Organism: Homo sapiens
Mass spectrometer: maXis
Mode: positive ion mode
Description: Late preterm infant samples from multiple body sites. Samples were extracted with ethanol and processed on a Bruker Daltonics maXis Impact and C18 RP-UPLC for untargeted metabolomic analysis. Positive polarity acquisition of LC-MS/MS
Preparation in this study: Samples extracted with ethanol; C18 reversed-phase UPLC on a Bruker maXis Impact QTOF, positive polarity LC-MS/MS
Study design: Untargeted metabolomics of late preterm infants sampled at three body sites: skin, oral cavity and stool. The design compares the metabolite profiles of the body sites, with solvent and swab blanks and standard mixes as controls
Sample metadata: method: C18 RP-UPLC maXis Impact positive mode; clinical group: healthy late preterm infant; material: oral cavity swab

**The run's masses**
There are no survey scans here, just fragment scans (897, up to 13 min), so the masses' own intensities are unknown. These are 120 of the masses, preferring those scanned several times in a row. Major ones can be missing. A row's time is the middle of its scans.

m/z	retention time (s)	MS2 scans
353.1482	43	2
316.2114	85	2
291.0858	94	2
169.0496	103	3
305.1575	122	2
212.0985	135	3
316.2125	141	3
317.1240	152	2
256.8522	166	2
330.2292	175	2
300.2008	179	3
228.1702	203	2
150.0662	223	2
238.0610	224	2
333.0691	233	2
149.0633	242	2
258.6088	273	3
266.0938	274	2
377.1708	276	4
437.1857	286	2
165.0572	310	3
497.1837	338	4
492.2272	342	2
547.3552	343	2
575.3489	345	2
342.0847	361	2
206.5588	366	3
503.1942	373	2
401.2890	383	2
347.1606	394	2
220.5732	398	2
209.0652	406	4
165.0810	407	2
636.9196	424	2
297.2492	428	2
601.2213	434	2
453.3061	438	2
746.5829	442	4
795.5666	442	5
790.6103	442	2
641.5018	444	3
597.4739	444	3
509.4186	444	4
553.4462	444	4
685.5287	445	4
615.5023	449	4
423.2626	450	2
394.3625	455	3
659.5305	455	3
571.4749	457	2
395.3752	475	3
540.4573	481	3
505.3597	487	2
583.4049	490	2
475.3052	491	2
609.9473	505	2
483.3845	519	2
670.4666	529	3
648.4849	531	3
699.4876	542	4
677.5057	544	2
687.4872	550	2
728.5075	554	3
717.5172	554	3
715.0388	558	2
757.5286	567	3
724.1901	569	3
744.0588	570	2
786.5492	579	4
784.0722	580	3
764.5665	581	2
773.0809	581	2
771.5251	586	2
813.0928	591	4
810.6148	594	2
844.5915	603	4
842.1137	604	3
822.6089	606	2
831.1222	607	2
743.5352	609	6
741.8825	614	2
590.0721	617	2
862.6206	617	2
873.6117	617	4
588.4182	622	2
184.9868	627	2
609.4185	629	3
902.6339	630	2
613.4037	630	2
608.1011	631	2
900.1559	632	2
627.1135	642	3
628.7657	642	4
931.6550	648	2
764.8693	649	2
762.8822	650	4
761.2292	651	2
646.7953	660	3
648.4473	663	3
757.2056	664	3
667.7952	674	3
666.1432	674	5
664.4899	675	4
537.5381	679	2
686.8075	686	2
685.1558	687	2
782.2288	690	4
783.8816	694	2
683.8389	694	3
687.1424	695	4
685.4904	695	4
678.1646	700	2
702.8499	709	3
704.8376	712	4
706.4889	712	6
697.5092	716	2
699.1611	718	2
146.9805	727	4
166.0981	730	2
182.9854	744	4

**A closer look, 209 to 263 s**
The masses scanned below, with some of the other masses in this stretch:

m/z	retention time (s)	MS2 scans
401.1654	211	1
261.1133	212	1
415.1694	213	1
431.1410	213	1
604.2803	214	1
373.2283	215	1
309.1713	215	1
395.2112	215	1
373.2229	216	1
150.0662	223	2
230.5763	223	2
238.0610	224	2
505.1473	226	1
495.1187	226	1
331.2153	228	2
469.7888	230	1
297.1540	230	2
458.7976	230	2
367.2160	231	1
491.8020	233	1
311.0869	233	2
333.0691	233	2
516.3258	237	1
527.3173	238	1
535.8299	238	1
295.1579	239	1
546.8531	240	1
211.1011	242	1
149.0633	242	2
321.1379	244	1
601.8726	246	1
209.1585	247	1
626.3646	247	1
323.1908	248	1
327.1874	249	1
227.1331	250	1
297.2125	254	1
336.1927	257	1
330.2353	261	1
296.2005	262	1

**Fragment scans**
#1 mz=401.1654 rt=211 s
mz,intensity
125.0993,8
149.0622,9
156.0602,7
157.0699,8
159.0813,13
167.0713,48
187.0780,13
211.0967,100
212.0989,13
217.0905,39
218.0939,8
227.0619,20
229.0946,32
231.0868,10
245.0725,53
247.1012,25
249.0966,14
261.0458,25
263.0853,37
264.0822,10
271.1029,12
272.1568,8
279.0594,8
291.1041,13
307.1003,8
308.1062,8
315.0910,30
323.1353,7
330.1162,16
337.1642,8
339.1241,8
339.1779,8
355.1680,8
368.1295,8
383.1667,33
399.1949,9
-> Tentative formulas, best first: C20H25N4O3S+, score 0.18.

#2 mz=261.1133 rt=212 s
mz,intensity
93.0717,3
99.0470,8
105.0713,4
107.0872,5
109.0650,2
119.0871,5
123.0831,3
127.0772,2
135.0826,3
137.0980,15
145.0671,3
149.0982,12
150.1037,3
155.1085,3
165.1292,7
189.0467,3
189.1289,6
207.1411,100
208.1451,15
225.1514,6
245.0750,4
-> Best ion formula, uncertain: C15H17O4+. A better scan would help confirm this. Some main peaks are unassigned, so the spectrum may be mixed.

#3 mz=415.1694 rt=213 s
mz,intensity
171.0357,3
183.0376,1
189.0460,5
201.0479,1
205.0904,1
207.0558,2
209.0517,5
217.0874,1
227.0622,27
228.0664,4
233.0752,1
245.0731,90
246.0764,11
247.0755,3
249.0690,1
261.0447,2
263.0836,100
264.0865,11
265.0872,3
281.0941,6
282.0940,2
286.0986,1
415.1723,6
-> Tentative formulas, best first: C22H27N2O4S+, score 0.42.

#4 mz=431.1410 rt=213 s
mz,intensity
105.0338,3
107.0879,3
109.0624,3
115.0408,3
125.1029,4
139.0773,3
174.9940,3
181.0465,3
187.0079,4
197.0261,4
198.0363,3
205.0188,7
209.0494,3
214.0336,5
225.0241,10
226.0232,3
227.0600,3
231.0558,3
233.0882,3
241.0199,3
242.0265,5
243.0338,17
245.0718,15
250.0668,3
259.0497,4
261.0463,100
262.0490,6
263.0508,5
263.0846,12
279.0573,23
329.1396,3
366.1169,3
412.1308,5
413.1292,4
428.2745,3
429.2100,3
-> Probably not a sample metabolite as such: iron adduct ion, FeC18H31O8+.

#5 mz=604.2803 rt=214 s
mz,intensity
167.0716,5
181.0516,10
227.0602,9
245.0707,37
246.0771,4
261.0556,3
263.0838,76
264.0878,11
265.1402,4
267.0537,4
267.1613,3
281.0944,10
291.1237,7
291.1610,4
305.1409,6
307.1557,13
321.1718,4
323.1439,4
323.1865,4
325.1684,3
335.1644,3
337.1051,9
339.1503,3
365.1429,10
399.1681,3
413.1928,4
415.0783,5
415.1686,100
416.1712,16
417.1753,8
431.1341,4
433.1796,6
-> C30H39N5NaO7+; most likely C30H39N5O7 as [M+Na]+. No structure assigned. Another ion of the same compound would help confirm this.

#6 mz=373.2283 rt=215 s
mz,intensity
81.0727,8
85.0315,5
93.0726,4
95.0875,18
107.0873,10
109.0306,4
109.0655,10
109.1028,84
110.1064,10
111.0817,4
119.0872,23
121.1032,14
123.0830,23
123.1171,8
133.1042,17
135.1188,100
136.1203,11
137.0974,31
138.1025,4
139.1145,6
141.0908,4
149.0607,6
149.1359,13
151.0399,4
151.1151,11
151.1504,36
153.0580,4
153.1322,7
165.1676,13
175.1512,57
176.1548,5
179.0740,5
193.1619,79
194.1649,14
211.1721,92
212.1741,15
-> Low-mass fragments fit 151.1504 C11H19+, 135.1188 C10H15+, 121.1032 C9H13+, 109.1028 C8H13+, 95.0875 C7H11+.

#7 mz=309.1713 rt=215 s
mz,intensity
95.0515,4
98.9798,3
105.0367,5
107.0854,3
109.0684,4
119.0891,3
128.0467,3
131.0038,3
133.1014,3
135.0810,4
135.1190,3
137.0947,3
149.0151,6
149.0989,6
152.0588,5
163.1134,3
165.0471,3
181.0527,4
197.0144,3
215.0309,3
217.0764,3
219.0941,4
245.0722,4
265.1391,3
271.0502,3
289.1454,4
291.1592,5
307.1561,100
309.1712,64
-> Best ion formula, uncertain: C15H26NaO5+. A better scan would help confirm this. Some main peaks are unassigned, so the spectrum may be mixed.

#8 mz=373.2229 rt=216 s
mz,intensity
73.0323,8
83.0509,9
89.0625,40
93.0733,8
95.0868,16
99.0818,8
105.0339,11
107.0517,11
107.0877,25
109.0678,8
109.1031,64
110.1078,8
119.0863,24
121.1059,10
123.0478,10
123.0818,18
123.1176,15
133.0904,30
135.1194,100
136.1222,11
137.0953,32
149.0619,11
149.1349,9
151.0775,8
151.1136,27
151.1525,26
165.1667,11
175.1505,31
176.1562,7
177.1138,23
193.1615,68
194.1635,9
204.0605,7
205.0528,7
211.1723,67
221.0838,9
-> Mass differences fit C6H10O5 to 211.1723, C6H12O6 to 193.1615. Assigned ions: 211.1723 C13H23O2+, 193.1615 C13H21O+. Composition C19H33O7+; not identified further. Class: Fatty Acyls.

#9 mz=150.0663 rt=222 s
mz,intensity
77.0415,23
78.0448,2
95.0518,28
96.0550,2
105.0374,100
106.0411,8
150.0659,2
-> C7H8N3O+; most likely C7H7N3O as [M+H]+. No structure assigned. Some main peaks are unassigned, so the spectrum may be mixed.

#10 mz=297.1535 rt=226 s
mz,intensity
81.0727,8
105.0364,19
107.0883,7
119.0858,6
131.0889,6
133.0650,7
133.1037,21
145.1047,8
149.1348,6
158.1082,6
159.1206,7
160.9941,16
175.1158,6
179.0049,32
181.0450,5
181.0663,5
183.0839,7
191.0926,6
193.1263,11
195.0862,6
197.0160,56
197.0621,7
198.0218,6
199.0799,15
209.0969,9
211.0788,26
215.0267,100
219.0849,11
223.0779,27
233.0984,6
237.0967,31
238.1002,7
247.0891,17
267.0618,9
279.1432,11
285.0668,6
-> Mass differences fit H2O to 279.1432. Low-mass fragments fit 149.1348 C11H17+.

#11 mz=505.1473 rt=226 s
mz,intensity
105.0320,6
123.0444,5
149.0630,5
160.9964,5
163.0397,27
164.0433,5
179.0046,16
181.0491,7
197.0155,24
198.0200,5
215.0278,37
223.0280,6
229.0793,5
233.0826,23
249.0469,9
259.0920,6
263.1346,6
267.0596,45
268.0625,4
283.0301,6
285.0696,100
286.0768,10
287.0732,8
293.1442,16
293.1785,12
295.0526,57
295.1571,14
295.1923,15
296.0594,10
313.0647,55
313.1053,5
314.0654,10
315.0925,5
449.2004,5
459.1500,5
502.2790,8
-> Probably not a sample metabolite as such: iron adduct ion, FeC17H34N2O10Na+.

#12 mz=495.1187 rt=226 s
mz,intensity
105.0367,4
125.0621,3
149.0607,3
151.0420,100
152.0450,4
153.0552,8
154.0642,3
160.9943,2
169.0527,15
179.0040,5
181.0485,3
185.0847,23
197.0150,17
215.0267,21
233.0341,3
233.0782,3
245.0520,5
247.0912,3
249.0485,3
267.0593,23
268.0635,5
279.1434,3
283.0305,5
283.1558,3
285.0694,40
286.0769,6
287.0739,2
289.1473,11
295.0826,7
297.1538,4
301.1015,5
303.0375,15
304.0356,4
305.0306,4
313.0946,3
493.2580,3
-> Tentative formulas, best first: C20H23N4O9S+, score 0.12.

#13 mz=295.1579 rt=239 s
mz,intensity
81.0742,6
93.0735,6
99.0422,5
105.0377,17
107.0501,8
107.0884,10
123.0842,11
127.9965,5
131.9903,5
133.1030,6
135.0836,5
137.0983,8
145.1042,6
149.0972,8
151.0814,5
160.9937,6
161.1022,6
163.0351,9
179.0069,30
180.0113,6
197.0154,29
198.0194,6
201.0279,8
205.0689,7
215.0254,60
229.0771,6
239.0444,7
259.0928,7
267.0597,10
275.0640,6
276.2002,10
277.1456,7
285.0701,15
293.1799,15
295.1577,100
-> Mass differences fit H2O to 277.1456. Low-mass fragments fit 137.0983 C9H13O+.

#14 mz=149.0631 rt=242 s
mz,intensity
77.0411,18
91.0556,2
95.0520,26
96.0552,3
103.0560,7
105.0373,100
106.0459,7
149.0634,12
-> Tentative formulas, best first: C6H13O2S+, score 0.58. If right, neutral C6H12O2S, [M+H]+. Assuming C6H13O2S+: fragments: 105.0373 C4H9OS+, 77.0411 C3H9S+.

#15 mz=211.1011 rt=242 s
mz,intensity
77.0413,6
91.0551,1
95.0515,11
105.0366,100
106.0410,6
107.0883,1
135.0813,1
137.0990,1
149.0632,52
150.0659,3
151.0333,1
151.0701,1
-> Tentative formulas, best first: C8H19O4S+, score 0.13.

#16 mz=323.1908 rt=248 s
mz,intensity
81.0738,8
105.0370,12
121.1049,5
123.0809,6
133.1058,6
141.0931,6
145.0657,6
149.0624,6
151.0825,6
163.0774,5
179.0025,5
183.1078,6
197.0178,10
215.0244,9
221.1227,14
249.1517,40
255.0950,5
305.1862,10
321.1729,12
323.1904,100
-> Low-mass fragments fit 141.0931 C8H13O2+. Tentative formulas, best first: C15H31O5S+, score 0.09.

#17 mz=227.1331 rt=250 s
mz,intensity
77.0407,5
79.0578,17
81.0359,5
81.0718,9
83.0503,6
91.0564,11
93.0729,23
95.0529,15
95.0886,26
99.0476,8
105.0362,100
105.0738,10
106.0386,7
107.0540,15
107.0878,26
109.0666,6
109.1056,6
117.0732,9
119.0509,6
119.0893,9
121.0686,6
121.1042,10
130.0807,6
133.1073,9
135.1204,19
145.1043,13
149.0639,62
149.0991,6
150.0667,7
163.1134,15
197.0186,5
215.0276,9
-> Low-mass fragments fit 107.0878 C8H11+, 81.0718 C6H9+.

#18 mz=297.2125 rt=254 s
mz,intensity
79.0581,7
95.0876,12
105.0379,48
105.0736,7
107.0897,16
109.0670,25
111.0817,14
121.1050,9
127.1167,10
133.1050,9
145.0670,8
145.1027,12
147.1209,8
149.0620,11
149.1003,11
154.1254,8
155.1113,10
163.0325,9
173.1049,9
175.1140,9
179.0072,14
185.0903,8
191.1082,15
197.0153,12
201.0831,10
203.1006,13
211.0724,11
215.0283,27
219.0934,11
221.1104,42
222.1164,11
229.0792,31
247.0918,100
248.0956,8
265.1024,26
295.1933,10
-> Low-mass fragments fit 95.0876 C7H11+.

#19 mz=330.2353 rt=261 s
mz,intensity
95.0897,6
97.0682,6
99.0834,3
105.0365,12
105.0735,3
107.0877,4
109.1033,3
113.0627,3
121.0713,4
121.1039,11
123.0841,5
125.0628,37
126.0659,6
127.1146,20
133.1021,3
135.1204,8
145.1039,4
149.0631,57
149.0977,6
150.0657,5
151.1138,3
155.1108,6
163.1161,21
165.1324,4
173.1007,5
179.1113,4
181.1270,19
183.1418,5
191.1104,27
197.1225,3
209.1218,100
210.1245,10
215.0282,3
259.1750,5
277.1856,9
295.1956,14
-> Best ion formula, uncertain: C16H32N3O4+. The call may need more than this one scan. Some main peaks are unassigned, so the spectrum may be mixed.

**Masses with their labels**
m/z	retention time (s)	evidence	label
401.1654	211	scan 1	unknown
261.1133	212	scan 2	tentatively C15H17O4+ (the spectrum may be mixed)
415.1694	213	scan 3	unknown
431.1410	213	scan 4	probably an iron adduct ion
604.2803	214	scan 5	probably C30H39N5O7 [M+Na]+
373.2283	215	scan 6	unknown
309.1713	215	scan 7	tentatively C15H26NaO5+ (the spectrum may be mixed)
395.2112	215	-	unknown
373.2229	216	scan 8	C19H33O7+
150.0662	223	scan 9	probably C7H7N3O [M+H]+ (the spectrum may be mixed)
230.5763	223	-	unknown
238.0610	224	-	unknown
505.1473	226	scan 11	probably an iron adduct ion
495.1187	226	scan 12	unknown
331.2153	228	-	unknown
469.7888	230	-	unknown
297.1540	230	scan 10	unknown
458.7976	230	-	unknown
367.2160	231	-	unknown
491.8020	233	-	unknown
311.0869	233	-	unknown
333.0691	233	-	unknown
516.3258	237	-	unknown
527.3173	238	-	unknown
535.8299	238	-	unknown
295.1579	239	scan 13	unknown
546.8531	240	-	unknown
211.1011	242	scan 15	unknown
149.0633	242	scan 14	unknown
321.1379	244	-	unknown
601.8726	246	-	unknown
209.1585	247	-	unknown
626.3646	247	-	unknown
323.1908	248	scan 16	unknown
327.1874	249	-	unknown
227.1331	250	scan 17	unknown
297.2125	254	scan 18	unknown
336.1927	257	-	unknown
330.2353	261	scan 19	tentatively C16H32N3O4+ (the spectrum may be mixed)
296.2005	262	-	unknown